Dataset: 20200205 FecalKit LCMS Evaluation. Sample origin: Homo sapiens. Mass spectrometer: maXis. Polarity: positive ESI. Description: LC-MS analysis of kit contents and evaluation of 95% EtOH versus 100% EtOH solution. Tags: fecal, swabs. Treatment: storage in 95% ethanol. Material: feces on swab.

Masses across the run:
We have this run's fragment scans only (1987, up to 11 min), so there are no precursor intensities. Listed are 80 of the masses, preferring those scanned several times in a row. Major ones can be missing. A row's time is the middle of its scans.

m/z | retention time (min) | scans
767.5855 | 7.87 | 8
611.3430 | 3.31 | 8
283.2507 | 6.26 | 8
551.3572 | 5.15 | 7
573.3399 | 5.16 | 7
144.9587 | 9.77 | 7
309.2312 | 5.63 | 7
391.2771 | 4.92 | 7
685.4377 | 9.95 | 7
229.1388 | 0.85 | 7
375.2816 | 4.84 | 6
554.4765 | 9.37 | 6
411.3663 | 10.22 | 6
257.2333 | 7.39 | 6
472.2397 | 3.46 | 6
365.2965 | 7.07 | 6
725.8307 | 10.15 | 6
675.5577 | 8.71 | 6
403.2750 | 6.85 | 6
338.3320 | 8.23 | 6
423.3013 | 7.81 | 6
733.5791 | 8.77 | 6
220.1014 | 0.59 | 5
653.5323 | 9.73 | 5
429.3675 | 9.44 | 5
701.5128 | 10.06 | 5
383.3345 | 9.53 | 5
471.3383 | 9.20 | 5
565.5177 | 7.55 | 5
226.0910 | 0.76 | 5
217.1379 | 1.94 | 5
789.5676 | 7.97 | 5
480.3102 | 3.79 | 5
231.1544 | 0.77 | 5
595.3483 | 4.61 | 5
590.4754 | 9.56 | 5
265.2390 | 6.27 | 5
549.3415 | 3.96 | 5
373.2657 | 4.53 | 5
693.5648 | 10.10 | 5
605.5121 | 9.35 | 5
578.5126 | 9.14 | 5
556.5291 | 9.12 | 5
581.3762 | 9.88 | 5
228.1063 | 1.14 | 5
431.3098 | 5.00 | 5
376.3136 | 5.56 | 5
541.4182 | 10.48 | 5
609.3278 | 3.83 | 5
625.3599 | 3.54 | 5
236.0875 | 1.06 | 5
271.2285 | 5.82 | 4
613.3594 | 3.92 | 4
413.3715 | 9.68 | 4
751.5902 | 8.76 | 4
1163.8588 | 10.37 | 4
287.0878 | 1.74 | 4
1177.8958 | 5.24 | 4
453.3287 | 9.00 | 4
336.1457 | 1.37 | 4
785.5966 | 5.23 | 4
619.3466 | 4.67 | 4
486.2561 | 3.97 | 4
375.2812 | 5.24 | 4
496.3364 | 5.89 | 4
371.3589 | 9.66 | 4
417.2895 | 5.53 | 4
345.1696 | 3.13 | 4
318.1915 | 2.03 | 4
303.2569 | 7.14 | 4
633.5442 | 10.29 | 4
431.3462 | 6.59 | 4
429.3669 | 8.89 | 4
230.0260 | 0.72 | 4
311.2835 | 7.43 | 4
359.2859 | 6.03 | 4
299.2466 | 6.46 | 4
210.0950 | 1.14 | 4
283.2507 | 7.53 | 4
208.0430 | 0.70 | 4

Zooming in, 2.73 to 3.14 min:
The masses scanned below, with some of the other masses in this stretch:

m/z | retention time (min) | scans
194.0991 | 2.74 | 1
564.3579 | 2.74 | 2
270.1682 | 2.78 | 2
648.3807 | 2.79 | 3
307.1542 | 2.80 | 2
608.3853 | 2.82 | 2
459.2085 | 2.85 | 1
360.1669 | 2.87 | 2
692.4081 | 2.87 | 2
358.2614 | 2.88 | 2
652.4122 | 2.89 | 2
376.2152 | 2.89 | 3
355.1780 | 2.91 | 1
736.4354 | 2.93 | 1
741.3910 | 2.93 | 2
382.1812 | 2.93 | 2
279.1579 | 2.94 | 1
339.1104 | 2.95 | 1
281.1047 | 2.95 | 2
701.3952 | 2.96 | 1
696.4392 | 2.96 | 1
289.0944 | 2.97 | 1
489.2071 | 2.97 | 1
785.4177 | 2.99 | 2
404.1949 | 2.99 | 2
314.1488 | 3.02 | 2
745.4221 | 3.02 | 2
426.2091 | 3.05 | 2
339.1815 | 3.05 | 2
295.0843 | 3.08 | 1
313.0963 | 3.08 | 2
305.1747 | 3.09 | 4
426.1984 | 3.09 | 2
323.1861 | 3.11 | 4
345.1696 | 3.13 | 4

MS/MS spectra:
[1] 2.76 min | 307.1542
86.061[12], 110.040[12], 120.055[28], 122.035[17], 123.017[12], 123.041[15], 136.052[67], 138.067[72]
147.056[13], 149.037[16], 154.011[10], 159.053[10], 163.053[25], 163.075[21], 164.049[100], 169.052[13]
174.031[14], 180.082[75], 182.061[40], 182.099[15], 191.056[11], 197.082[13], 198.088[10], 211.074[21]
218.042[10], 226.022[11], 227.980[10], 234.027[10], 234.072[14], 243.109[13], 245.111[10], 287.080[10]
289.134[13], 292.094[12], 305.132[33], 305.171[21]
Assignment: By mass alone: 120.055 C6H6N3+, 86.061 C4H8NO+. No formula scored well. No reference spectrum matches.

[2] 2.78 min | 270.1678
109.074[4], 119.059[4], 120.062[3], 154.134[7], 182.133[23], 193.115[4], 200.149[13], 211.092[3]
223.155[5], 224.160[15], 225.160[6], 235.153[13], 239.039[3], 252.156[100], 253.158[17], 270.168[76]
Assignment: Neutral losses: H2O to 252.156, CH2O2 to 224.160. By mass alone: 154.134 C8H16N3+. No formula scored well. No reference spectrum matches.

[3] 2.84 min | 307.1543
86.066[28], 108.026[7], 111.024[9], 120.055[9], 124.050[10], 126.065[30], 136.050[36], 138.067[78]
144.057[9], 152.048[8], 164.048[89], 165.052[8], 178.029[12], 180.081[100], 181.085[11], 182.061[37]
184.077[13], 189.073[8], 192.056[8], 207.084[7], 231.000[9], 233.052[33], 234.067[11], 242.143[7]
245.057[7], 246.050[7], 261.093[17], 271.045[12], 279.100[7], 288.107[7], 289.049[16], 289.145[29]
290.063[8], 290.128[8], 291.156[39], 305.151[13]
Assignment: By mass alone: 126.065 C5H8N3O+, 124.050 C5H6N3O+, 120.055 C6H6N3+. No formula scored well. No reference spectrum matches.

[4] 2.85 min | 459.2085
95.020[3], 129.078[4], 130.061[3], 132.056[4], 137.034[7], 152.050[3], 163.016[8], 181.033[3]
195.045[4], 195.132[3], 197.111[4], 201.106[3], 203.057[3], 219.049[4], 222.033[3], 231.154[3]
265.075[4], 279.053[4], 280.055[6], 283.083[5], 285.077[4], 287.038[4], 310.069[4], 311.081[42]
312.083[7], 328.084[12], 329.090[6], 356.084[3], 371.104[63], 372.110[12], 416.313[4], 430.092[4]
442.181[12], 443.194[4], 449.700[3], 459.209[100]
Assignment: Best ion formula, uncertain: C23H31N4O4S+. Estimated probability 0.68.
Fragment ions: 459.209 = precursor; 442.181 = C23H28N3O4S+; 371.104 = C19H19N2O4S+; 311.081 = C12H15N4O4S+; 287.038 = C15H11O4S+; 283.083 = C14H11N4O3+; 265.075 = C11H13N4O2S+; 203.057 = C9H7N4O2+; 201.106 = C9H17N2OS+; 197.111 = C10H17N2S+; 163.016 = C4H7N2O3S+; 137.034 = C6H5N2O2+; 132.056 = C7H6N3+; 130.061 = C4H8N3O2+

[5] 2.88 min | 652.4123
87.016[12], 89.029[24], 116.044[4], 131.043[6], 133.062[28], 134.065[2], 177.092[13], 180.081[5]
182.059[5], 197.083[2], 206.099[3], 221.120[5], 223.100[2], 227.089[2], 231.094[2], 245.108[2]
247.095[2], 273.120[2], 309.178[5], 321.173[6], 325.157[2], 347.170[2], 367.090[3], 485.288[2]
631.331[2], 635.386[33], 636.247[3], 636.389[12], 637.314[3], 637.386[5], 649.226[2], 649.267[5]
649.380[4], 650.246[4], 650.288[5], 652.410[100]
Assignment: Ion C36H59N3NaO4S+; neutral C36H59N3O4S, RDBE 9; structure open.
Fragment ions: 652.410 = precursor; 637.386 = C35H56N3NaO4S+•; 635.386 = C36H56N2NaO4S+; 485.288 = C33H41OS+; 309.178 = C14H26N2NaO4+; 273.120 = C13H18N2NaO3+; 247.095 = C12H16NaO4+; 231.094 = C13H15N2S+; 227.089 = C15H15S+; 223.100 = C9H19O4S+; 221.120 = C10H21O3S+; 206.099 = C12H16NS+; 133.062 = C7H10NaO+; 131.043 = C2H8N2NaO3+

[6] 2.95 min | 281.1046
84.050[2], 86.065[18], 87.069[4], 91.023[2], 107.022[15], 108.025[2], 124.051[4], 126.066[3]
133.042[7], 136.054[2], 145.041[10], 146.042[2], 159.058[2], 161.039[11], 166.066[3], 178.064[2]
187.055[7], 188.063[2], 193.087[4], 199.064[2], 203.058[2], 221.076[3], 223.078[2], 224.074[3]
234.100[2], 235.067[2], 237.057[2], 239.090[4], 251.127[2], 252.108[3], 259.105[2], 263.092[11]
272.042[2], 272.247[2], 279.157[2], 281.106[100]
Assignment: Neutral losses: H2O to 263.092. By mass alone: 126.066 C5H8N3O+. No formula scored well. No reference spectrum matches.

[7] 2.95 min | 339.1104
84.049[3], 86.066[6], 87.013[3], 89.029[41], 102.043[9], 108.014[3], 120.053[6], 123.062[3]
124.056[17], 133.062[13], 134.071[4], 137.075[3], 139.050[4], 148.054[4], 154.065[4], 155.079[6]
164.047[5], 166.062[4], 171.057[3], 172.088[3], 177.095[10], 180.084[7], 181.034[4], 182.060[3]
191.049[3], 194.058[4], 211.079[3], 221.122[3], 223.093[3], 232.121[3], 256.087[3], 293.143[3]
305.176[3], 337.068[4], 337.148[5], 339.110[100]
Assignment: By mass alone: 139.050 C6H7N2O2+, 134.071 C7H8N3+. No formula scored well. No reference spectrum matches.

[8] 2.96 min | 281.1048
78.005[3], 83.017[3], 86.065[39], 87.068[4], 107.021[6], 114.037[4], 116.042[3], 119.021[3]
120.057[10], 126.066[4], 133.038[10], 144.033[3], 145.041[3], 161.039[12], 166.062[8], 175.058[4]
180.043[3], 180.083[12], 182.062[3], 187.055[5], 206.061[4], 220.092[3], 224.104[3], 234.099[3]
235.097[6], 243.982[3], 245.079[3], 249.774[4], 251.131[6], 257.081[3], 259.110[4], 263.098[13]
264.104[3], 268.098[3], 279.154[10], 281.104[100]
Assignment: Neutral losses: CH2O2 to 235.097. By mass alone: 126.066 C5H8N3O+. No formula scored well. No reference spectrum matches.

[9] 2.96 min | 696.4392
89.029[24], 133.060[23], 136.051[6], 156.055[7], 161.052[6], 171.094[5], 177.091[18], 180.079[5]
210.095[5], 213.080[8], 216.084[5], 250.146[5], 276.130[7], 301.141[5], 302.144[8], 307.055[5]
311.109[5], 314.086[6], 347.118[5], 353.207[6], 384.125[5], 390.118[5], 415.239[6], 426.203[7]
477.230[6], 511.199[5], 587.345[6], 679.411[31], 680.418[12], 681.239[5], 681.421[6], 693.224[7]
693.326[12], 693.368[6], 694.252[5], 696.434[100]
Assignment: Neutral losses: NH3 to 679.411. By mass alone: 156.055 C9H6N3+. No formula scored well. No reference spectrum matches.

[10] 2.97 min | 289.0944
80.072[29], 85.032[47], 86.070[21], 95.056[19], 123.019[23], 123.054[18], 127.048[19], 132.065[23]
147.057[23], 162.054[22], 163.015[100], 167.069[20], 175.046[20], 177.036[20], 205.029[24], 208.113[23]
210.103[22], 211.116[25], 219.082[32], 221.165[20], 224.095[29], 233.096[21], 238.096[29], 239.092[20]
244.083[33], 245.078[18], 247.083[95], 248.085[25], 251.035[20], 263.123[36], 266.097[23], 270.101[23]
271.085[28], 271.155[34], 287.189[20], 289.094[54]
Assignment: Neutral losses: C2H2O to 247.083. By mass alone: 132.065 C5H10NO3+, 123.019 C5H3N2O2+. No formula scored well. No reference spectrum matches.

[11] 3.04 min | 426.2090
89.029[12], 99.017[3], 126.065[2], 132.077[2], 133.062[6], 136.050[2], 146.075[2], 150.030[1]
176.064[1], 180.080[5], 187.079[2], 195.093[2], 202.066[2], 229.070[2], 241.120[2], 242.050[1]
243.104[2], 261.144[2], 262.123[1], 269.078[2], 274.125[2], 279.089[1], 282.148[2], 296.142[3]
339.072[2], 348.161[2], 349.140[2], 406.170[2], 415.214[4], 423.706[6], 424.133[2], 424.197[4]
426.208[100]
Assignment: Neutral losses: C6H6 to 348.161. By mass alone: 150.030 C6H4N3O2+. No formula scored well. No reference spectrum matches.

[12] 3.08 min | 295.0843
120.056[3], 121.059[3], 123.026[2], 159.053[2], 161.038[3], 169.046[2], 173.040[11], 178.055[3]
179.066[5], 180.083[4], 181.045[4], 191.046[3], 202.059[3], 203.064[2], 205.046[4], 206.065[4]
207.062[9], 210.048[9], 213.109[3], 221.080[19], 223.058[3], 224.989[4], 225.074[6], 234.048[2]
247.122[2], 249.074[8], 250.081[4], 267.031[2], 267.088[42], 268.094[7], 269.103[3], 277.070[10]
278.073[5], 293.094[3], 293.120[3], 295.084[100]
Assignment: Best ion formula, uncertain: C15H11N4O3+. This scan alone may not settle the call.

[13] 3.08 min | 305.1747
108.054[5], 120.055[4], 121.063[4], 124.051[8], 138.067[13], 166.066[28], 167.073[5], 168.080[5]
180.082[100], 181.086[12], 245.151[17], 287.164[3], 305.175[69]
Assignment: Best ion formula, uncertain: C18H25O4+. This spectrum alone may not be enough to confirm it. Much of the strong signal is not assigned to this ion.

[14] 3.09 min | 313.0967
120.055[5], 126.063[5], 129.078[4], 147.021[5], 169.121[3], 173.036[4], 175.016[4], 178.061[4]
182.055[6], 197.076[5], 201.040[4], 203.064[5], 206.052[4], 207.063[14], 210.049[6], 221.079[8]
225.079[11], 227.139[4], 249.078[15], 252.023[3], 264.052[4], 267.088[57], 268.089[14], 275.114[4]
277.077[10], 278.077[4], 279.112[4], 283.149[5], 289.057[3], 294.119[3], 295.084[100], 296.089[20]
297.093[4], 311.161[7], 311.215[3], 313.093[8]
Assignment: Neutral losses: H2O to 295.084, CH2O2 + H2O to 249.078. No formula scored well. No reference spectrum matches.

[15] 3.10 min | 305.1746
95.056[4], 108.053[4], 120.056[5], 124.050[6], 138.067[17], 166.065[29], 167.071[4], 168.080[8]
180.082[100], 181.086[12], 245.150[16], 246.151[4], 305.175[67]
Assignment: Best ion formula, uncertain: C18H25O4+. This spectrum alone may not be enough to confirm it. Much of the strong signal is not assigned to this ion.

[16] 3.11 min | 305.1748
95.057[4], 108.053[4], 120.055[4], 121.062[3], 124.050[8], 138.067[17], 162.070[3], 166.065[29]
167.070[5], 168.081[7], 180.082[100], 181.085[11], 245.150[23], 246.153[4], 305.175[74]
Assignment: Best ion formula, uncertain: C18H25O4+. This spectrum alone may not be enough to confirm it. Much of the strong signal is not assigned to this ion.

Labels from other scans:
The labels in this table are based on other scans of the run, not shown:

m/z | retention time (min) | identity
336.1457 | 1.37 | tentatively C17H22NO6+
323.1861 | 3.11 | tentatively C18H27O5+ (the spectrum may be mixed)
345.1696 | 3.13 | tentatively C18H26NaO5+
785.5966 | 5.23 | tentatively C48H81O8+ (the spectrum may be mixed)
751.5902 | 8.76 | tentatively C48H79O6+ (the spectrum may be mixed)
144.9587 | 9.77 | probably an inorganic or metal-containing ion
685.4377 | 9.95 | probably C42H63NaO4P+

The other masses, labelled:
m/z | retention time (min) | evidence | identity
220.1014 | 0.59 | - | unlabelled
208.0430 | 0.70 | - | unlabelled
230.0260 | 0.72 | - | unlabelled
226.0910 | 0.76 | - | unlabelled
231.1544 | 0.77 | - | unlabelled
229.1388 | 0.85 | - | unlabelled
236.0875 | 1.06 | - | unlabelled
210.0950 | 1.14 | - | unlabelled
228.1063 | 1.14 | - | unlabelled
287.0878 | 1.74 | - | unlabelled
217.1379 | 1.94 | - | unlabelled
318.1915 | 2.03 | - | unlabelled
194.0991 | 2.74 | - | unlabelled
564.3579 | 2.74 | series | probably a PEG-type polymer or detergent, one of a series with steps of C2H4O
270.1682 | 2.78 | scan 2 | unlabelled
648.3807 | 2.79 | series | probably a PEG-type polymer or detergent, one of a series with steps of C2H4O
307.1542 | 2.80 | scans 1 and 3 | unlabelled
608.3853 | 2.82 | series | probably a PEG-type polymer or detergent, one of a series with steps of C2H4O
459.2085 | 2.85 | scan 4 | tentatively C23H31N4O4S+
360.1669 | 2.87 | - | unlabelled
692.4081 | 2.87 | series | probably a PEG-type polymer or detergent, one of a series with steps of C2H4O
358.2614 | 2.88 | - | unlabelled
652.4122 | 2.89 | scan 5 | C36H59N3NaO4S+
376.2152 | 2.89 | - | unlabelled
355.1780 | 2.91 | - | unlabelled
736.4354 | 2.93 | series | probably a PEG-type polymer or detergent, one of a series with steps of C2H4O
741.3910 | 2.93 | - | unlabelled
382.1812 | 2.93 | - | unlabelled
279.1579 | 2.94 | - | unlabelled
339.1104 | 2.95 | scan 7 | unlabelled
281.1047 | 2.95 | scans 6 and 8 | unlabelled
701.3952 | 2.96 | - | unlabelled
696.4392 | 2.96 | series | probably a PEG-type polymer or detergent, one of a series with steps of C2H4O
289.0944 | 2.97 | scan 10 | unlabelled
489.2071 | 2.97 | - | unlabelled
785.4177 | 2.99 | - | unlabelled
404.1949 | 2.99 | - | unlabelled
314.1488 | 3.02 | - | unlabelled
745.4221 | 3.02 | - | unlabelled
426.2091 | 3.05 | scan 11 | unlabelled
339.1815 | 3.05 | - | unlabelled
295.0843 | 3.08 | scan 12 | tentatively C15H11N4O3+
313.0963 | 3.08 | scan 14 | unlabelled
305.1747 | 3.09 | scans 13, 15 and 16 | tentatively C18H25O4+ (the spectrum may be mixed)
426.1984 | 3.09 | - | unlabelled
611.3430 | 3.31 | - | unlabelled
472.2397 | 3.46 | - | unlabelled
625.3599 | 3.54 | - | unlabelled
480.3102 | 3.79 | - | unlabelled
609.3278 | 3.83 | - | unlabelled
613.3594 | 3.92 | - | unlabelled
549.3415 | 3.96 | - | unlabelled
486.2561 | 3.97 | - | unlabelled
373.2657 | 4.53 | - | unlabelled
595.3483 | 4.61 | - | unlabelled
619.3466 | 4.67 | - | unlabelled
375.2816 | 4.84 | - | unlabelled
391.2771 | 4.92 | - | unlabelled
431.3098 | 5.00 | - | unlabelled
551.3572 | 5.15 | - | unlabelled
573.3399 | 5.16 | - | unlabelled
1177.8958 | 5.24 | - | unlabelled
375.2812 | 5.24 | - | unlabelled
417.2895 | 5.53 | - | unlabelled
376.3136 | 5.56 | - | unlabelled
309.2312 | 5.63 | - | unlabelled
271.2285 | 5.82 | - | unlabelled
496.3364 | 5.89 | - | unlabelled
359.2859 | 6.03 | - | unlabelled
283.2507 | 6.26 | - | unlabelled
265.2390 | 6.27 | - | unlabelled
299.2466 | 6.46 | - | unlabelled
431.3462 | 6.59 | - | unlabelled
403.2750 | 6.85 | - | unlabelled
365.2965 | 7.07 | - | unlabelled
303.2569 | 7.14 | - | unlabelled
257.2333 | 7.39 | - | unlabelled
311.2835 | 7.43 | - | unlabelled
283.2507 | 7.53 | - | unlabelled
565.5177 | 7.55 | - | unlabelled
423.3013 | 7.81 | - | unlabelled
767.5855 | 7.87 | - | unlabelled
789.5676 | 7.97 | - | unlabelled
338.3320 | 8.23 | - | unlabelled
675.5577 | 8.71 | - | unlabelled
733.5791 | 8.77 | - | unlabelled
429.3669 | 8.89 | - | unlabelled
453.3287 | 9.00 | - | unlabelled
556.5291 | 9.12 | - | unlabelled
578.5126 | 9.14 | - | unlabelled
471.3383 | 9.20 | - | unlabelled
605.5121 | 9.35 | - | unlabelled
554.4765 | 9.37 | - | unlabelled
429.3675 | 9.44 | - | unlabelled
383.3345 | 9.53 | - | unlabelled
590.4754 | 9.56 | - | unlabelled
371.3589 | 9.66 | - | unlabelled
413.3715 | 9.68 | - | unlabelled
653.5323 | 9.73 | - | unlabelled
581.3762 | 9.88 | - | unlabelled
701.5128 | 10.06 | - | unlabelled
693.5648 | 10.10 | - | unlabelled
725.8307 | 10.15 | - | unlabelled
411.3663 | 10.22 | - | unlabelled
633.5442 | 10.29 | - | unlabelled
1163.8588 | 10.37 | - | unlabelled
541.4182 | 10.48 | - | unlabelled